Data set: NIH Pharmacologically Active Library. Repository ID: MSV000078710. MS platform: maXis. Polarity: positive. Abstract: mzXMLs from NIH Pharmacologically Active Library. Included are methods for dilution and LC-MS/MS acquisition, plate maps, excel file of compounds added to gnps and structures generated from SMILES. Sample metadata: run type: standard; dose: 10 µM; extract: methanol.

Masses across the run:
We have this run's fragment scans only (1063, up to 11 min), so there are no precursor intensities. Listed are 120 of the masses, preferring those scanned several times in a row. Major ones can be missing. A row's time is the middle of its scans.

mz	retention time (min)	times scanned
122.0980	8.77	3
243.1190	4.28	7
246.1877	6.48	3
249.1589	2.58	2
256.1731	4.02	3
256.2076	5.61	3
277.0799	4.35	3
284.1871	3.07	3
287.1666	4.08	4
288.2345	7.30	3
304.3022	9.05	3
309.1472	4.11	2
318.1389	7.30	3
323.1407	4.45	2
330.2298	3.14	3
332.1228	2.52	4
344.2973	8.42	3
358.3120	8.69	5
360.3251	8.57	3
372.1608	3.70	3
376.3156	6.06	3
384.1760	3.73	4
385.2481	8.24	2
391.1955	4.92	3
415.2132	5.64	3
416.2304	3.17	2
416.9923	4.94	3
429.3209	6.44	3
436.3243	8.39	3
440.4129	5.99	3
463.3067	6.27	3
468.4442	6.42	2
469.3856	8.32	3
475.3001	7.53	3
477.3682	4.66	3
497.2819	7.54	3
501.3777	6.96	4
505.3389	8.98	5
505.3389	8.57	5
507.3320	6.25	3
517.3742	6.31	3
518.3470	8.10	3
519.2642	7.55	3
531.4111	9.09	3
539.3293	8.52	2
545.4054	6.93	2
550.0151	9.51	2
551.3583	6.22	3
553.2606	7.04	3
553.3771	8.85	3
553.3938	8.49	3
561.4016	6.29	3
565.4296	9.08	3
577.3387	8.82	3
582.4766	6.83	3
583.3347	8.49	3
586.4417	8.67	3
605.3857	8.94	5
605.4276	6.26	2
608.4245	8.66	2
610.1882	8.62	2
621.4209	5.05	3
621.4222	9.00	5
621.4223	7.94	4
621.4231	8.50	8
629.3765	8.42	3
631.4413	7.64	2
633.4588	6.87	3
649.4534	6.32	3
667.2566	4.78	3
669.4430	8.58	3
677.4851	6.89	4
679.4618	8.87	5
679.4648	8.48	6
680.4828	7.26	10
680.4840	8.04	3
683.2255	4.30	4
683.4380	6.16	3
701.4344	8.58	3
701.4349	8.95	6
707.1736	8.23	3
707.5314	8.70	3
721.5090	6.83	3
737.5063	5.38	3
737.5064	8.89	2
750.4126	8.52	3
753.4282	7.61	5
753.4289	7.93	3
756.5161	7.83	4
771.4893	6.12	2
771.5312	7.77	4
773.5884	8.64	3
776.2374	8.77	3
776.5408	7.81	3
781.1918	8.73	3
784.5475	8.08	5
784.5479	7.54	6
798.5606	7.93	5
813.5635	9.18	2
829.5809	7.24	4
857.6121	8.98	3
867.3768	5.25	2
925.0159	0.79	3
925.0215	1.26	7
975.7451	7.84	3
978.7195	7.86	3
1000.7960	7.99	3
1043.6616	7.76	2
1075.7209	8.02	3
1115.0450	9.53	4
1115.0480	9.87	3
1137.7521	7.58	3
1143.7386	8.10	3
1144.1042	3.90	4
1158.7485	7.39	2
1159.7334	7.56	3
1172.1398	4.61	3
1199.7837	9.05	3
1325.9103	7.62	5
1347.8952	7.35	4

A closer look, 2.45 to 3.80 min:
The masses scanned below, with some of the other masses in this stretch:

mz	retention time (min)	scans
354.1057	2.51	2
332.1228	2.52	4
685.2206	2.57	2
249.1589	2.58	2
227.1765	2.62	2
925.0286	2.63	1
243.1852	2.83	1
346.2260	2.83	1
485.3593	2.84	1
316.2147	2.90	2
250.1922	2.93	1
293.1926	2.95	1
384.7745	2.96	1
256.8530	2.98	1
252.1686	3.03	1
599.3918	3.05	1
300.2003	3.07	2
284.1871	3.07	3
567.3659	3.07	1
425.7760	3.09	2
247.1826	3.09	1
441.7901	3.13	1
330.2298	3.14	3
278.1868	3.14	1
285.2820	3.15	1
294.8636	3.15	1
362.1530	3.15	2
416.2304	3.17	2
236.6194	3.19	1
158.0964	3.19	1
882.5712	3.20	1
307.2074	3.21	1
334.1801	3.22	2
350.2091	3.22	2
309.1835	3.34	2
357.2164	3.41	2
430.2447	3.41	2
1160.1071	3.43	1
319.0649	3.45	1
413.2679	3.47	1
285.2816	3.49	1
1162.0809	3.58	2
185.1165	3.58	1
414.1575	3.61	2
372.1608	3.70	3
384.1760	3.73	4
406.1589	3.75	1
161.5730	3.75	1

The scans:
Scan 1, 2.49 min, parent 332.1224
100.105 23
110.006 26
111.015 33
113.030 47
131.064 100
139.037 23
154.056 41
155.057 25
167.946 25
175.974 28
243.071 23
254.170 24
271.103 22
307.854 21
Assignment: nizatidine, CNC(=C[N+](=O)[O-])NCCSCc1csc(CN(C)C)n1; C12H21N5O2S2, [M+H]+. No standard was run. (p = 1.00).
Candidates for C12H21N5O2S2 [M+H]+, with the chance of each: nizatidine, CNC(=C[N+](=O)[O-])NCCSCc1csc(CN(C)C)n1 (1.00) | something else (0.00)
Peak formulas, by exact mass: 110.006: C5H4NS+ | 131.064: C5H11N2S+ | 139.037: C3H11N2S2+ | 155.057: C5H7N4O2+ | 243.071: C9H15N4S2+ | 271.103: C11H19N4S2+

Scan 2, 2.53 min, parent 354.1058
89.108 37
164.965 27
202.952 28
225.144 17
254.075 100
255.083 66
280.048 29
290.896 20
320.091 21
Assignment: Comes out with scan 1, and together they fit one molecule, C12H21N5O2S2, as [M+H]+ there and [M+Na]+ here. nizatidine, CNC(=C[N+](=O)[O-])NCCSCc1csc(CN(C)C)n1; C12H21N5O2S2, [M+Na]+. No standard was run. This ion alone may not settle the call. (p = 0.92).
Peak formulas, by exact mass: 89.108: C4H13N2+

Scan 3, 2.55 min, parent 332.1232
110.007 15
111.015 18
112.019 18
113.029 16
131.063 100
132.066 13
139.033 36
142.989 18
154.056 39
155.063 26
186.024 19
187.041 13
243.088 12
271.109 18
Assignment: nizatidine, CNC(=C[N+](=O)[O-])NCCSCc1csc(CN(C)C)n1; C12H21N5O2S2, [M+H]+. No standard was run. (p = 1.00).
Candidates for C12H21N5O2S2 [M+H]+, with the chance of each: nizatidine, CNC(=C[N+](=O)[O-])NCCSCc1csc(CN(C)C)n1 (1.00) | something else (0.00)
Peak formulas, by exact mass: 110.007: C5H4NS+ | 131.063: C5H11N2S+ | 139.033: C6H7N2S+ | 155.063: C7H11N2S+ from *Cc1csc(CN(C)C)n1 | 243.088: C9H15N4O2S+

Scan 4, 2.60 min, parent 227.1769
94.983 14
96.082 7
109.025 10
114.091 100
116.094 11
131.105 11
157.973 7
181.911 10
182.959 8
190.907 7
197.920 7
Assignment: Ion formula probably C12H23N2O2+. This scan alone may not settle the call. (p = 0.90).
Peak formulas, by exact mass: 96.082: C6H10N+ | 114.091: C6H12NO+ | 131.105: C7H15O2+

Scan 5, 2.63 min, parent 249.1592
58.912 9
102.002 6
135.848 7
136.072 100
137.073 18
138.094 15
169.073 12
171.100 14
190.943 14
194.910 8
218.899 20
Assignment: The ion is C12H22N2NaO2+. This scan alone may not settle the call. (p = 0.95).
Peak formulas, by exact mass: 136.072: C6H11NNaO+

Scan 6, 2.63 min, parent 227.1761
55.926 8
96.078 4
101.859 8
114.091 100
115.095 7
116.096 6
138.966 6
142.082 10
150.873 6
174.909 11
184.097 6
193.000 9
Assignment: Ion formula probably C12H23N2O2+. This scan alone may not settle the call. (p = 0.85).
Peak formulas, by exact mass: 114.091: C6H12NO+

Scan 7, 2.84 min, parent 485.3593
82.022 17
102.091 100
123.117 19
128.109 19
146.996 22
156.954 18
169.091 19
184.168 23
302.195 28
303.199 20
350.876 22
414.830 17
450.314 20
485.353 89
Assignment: [M+H]+ of C26H48N2O6; best candidate, uncertain: CC1(C)CC(OC(=O)CCC(=O)OC2CC(C)(C)N(CCO)C(C)(C)C2)CC(C)(C)N1CCO. This scan alone may not settle the call. (p = 0.62).
Candidates for C26H48N2O6 [M+H]+, with the chance of each: CC1(C)CC(OC(=O)CCC(=O)OC2CC(C)(C)N(CCO)C(C)(C)C2)CC(C)(C)N1CCO (0.62) | CCON1C(C)(C)CC(OC(=O)CCC(=O)OC2CC(C)(C)N(OCC)C(C)(C)C2)CC1(C)C (0.03) | something else (0.35)
Peak formulas, by exact mass: 102.091: C5H12NO+ | 123.117: C9H15+ | 184.168: C11H22NO+ | 302.195: C15H28NO5+ | 485.353: C26H49N2O6+ precursor

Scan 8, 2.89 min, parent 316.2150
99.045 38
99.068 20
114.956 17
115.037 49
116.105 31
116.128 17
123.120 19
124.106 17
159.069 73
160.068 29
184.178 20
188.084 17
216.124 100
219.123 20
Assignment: Ion formula probably C16H30NO5+. This scan alone may not settle the call. Much of the strong signal is not assigned to this ion.

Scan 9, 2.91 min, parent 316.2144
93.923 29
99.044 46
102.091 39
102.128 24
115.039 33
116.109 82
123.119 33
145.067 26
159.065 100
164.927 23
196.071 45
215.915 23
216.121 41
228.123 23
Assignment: Ion formula probably C16H30NO5+. This scan alone may not settle the call. Much of the strong signal is not assigned to this ion.

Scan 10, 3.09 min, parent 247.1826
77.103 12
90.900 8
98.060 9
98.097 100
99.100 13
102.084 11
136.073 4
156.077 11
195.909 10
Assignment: [M+H]+ of C15H22N2O; best candidate, uncertain: mepivacaine, Cc1cccc(C)c1NC(=O)C1CCCCN1C. (p = 0.61).
Candidates for C15H22N2O [M+H]+, with the chance of each: mepivacaine, Cc1cccc(C)c1NC(=O)C1CCCCN1C (0.61) | something else (0.39)
Peak formulas, by exact mass: 98.060: C5H8NO+ | 98.097: C6H12N+

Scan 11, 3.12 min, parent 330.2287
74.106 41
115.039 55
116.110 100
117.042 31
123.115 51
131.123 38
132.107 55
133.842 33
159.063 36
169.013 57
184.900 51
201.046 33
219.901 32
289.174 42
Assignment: The ion is C17H32NO5+. This scan alone may not settle the call. Much of the strong signal is not assigned to this ion.

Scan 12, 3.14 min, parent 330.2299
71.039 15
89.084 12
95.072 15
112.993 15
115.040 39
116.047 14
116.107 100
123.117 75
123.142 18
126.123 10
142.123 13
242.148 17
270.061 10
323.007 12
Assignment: Likely formula C17H31NO5 ([M+H]+, ion C17H32NO5+). This scan alone may not settle the call. (p = 0.81).
Peak formulas, by exact mass: 115.040: C5H7O3+ | 116.107: C6H14NO+ | 123.117: C9H15+ | 142.123: C8H16NO+

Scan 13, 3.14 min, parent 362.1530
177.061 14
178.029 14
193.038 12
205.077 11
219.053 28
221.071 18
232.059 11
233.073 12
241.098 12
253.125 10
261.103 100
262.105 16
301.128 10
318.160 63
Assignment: Likely Levofloxacin, CC1COc2c(N3CCN(C)CC3)c(F)cc3c(=O)c(C(=O)O)cn1c23 (C18H20FN3O4, [M+H]+). (p = 0.78). Class: Quinolines and derivatives.
Candidates for C18H20FN3O4 [M+H]+, with the chance of each: Levofloxacin, CC1COc2c(N3CCN(C)CC3)c(F)cc3c(=O)c(C(=O)O)cn1c23 (0.78) | CC1CN(c2c(F)cc3c(=O)c(C(=O)O)cn4c3c2OCC4C)CCN1 (0.05) | something else (0.17)
Peak formulas, by exact mass: 205.077: C11H10FN2O+ | 221.071: C11H10FN2O2+ | 232.059: C12H10NO4+ | 318.160: C17H21FN3O2+

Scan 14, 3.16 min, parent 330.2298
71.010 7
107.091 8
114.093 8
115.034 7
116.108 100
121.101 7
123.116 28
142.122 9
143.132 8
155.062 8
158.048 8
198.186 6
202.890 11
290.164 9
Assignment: Likely formula C17H31NO5 ([M+H]+, ion C17H32NO5+). This scan alone may not settle the call. (p = 0.81).
Peak formulas, by exact mass: 116.108: C6H14NO+ | 121.101: C9H13+ | 123.116: C9H15+ | 142.122: C8H16NO+ | 198.186: C12H24NO+

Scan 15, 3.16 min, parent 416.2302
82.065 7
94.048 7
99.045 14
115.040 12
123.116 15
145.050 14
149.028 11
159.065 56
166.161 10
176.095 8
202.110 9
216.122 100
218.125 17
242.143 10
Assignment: Likely formula C20H33NO8 ([M+H]+, ion C20H34NO8+). This scan alone may not settle the call. (p = 0.90).
Candidates for C20H33NO8 [M+H]+, with the chance of each: COC(=O)CCC(=O)OCCN1C(C)(C)CC(OC(=O)CCC(=O)O)CC1(C)C (in silico) (0.14) | something else (0.86)
Peak formulas, by exact mass: 82.065: C5H8N+ | 94.048: C2H8NO3+ | 99.045: C5H7O2+ | 115.040: C5H7O3+ | 123.116: C9H15+ | 145.050: C6H9O4+ | 159.065: C7H11O4+ | 216.122: C10H18NO4+

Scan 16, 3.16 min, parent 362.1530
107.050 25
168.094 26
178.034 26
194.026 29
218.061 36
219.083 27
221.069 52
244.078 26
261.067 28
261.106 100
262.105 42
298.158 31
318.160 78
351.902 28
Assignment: Ion formula probably C18H21FN3O4+. (p = 0.89).
Peak formulas, by exact mass: 168.094: C8H11FN3+ | 194.026: C9H5FNO3+ | 219.083: C13H12FO2+ | 221.069: C11H10FN2O2+ | 244.078: C14H11FNO2+ | 261.067: C13H10FN2O3+ | 262.105: C14H16NO4+ | 318.160: C17H21FN3O2+

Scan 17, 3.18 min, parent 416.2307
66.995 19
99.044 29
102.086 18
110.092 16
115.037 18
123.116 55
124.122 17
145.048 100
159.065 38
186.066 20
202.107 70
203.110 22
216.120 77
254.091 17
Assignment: Likely formula C20H33NO8 ([M+H]+, ion C20H34NO8+). This scan alone may not settle the call. (p = 0.89).
Candidates for C20H33NO8 [M+H]+, with the chance of each: COC(=O)CCC(=O)OCCN1C(C)(C)CC(OC(=O)CCC(=O)O)CC1(C)C (in silico) (0.14) | something else (0.86)
Peak formulas, by exact mass: 99.044: C5H7O2+ | 115.037: C5H7O3+ | 123.116: C9H15+ | 145.048: C6H9O4+ | 159.065: C7H11O4+ | 202.107: C9H16NO4+

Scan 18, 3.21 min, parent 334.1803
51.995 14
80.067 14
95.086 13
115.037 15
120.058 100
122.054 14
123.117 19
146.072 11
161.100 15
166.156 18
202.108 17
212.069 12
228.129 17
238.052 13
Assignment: [M+Na]+ of C20H25NO2; best candidate, uncertain: Adiphenine, CCN(CC)CCOC(=O)C(c1ccccc1)c1ccccc1. This ion alone may not settle the call. (p = 0.51).
Peak formulas, by exact mass: 95.086: C7H11+ | 123.117: C9H15+

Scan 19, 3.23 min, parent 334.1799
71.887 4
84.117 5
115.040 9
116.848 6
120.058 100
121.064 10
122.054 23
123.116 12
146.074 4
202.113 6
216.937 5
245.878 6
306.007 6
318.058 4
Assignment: [M+Na]+ of C20H25NO2; best candidate, uncertain: Adiphenine, CCN(CC)CCOC(=O)C(c1ccccc1)c1ccccc1. This ion alone may not settle the call. (p = 0.54).
Peak formulas, by exact mass: 123.116: C9H15+

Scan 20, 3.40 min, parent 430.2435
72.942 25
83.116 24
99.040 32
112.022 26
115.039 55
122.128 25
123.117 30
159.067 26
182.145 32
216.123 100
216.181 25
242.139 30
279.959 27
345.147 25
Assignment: Ion formula probably C21H36NO8+. Much of the strong signal is not assigned to this ion.

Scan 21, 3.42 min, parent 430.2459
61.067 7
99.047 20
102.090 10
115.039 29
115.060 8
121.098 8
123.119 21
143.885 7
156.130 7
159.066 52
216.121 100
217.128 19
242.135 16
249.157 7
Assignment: Likely COC(=O)CCC(=O)OCCN1C(C)(C)CC(OC(=O)CCC(=O)OC)CC1(C)C (C21H35NO8, [M+H]+). (p = 0.75).
Candidates for C21H35NO8 [M+H]+, with the chance of each: COC(=O)CCC(=O)OCCN1C(C)(C)CC(OC(=O)CCC(=O)OC)CC1(C)C (0.75) | something else (0.25)
Peak formulas, by exact mass: 102.090: C5H12NO+ | 115.039: C5H7O3+ from *C(=O)CCC(=O)OC | 159.066: C7H11O4+ from *CCOC(=O)CCC(=O)OC | 216.121: C10H18NO4+ | 242.135: C12H20NO4+

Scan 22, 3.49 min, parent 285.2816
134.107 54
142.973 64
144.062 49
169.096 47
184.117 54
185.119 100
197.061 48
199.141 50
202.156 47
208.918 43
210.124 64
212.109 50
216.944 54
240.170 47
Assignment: Ion formula probably C18H37O2+. This scan alone may not settle the call. Much of the strong signal is not assigned to this ion.

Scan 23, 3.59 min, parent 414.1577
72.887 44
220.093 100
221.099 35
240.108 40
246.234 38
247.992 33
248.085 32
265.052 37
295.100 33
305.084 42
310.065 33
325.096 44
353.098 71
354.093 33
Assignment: [M+H]+ of C22H23NO7; best candidate, uncertain: Noscapine, COc1ccc2c(c1OC)C(=O)OC2C1c2c(cc3c(c2OC)OCO3)CCN1C. (p = 0.58).
Candidates for C22H23NO7 [M+H]+, with the chance of each: Noscapine, COc1ccc2c(c1OC)C(=O)OC2C1c2c(cc3c(c2OC)OCO3)CCN1C (0.58) | COc1ccc2c(c1OC)C(C1c3c(cc4c(c3OC)OCO4)CCN1C)OC2=O (0.12) | something else (0.30)
Peak formulas, by exact mass: 221.099: C9H17O6+ | 353.098: C20H17O6+ | 354.093: C19H16NO6+

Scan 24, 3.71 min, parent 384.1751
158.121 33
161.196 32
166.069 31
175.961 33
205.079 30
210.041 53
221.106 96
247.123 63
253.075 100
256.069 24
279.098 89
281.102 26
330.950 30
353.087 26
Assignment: The ion is C21H26N3O2S+. (p = 1.00).
Peak formulas, by exact mass: 166.069: C9H12NS+ | 205.079: C11H13N2S+ | 221.106: C15H13N2+

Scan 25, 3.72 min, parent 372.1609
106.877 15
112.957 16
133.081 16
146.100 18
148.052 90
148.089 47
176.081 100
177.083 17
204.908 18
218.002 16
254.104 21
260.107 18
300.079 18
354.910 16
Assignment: [M+H]+ of C19H22ClN5O; best candidate, uncertain: Trazodone, O=c1n(CCCN2CCN(c3cccc(Cl)c3)CC2)nc2ccccn12. (p = 0.58). Class: Diazinanes.
Candidates for C19H22ClN5O [M+H]+, with the chance of each: Trazodone, O=c1n(CCCN2CCN(c3cccc(Cl)c3)CC2)nc2ccccn12 (0.58) | O=c1n(CCCN2CCN(c3ccc(Cl)cc3)CC2)nc2ccccn12 (0.06) | something else (0.36)
Peak formulas, by exact mass: 148.089: C7H15ClN+

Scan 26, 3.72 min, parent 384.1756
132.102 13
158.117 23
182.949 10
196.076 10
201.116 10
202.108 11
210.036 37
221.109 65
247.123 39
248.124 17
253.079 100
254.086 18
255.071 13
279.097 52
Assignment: Likely Quetiapine, OCCOCCN1CCN(C2=Nc3ccccc3Sc3ccccc32)CC1 (C21H25N3O2S, [M+H]+). (p = 0.78).
Candidates for C21H25N3O2S [M+H]+, with the chance of each: Quetiapine, OCCOCCN1CCN(C2=Nc3ccccc3Sc3ccccc32)CC1 (0.78) | COCC(CO)N1CCN(C2=Nc3ccccc3Sc3ccccc32)CC1 (0.11) | COC(CO)CN1CCN(C2=Nc3ccccc3Sc3ccccc32)CC1 (0.03) | something else (0.08)
Peak formulas, by exact mass: 132.102: C6H14NO2+ | 158.117: C8H16NO2+ | 253.079: C15H13N2S+ | 279.097: C17H15N2S+

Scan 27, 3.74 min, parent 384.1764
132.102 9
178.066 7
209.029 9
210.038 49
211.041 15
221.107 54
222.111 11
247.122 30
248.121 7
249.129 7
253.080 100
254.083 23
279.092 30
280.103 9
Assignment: Likely Quetiapine, OCCOCCN1CCN(C2=Nc3ccccc3Sc3ccccc32)CC1 (C21H25N3O2S, [M+H]+). (p = 0.88).
Candidates for C21H25N3O2S [M+H]+, with the chance of each: Quetiapine, OCCOCCN1CCN(C2=Nc3ccccc3Sc3ccccc32)CC1 (0.88) | something else (0.12)
Peak formulas, by exact mass: 132.102: C6H14NO2+ | 210.038: C13H8NS+ from *C1=Nc2ccccc2Sc2ccccc21 | 221.107: C15H13N2+ | 247.122: C17H15N2+ | 248.121: C13H18N3S+ | 253.080: C15H13N2S+ | 279.092: C17H15N2S+

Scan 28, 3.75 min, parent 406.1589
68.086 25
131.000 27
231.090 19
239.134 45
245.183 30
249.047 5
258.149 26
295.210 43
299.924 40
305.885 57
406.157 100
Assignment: Comes out with scan 26, and together they fit one molecule, C21H25N3O2S, as [M+H]+ there and [M+Na]+ here. The ion is then C21H25N3NaO2S+.

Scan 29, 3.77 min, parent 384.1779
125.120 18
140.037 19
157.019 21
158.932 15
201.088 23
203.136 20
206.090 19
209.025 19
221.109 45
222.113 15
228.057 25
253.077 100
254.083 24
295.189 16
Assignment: [M+H]+ of C21H25N3O2S; best candidate, uncertain: Quetiapine, OCCOCCN1CCN(C2=Nc3ccccc3Sc3ccccc32)CC1. (p = 0.58).
Candidates for C21H25N3O2S [M+H]+, with the chance of each: Quetiapine, OCCOCCN1CCN(C2=Nc3ccccc3Sc3ccccc32)CC1 (0.58) | something else (0.42)
Peak formulas, by exact mass: 206.090: C10H12N3O2+ | 221.109: C12H17N2S+ | 228.057: C12H10N3S+ | 253.077: C15H13N2S+

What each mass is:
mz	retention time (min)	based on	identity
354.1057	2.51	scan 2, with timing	probably [M+Na]+ of the molecule that gives 332.1228 (nizatidine)
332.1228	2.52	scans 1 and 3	nizatidine, C12H21N5O2S2 [M+H]+
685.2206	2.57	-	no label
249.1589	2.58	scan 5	probably C12H22N2NaO2+
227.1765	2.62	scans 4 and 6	tentatively C12H23N2O2+
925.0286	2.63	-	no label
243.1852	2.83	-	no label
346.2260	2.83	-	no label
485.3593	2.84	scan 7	tentatively CC1(C)CC(OC(=O)CCC(=O)OC2CC(C)(C)N(CCO)C(C)(C)C2)CC(C)(C)N1CCO, C26H48N2O6 [M+H]+, usually a lab contaminant
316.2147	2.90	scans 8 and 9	tentatively C16H30NO5+ (the spectrum may be mixed)
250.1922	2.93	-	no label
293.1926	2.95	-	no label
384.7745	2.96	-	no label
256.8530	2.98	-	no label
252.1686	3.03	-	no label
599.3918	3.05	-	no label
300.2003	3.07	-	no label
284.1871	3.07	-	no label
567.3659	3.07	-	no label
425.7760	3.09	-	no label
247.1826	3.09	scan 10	tentatively mepivacaine, C15H22N2O [M+H]+
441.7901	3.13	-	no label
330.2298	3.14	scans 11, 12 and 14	probably C17H31NO5 [M+H]+
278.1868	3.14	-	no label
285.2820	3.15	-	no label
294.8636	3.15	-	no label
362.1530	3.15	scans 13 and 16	likely Levofloxacin, C18H20FN3O4 [M+H]+
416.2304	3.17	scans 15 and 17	probably C20H33NO8 [M+H]+
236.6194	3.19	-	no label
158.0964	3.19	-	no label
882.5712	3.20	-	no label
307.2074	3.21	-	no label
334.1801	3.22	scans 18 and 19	tentatively Adiphenine, C20H25NO2 [M+Na]+
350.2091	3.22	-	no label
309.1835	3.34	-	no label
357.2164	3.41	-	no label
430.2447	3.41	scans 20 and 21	likely COC(=O)CCC(=O)OCCN1C(C)(C)CC(OC(=O)CCC(=O)OC)CC1(C)C, C21H35NO8 [M+H]+, usually a lab contaminant
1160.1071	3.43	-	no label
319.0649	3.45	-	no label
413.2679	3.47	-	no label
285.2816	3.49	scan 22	tentatively C18H37O2+ (the spectrum may be mixed)
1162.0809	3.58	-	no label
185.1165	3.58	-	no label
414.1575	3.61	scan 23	tentatively Noscapine, C22H23NO7 [M+H]+
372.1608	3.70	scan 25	tentatively Trazodone, C19H22ClN5O [M+H]+
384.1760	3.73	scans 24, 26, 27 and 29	likely Quetiapine, C21H25N3O2S [M+H]+
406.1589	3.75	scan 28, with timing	probably [M+Na]+ of the molecule that gives 384.1760 (likely Quetiapine)
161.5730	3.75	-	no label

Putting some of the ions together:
- At 2.52 min, 2 masses probably come from one molecule, nizatidine (C12H21N5O2S2): 332.1228 [M+H]+ and 354.1057 [M+Na]+.
- At 3.73 min, 2 masses probably come from one molecule, likely Quetiapine (C21H25N3O2S): 384.1760 [M+H]+ and 406.1589 [M+Na]+.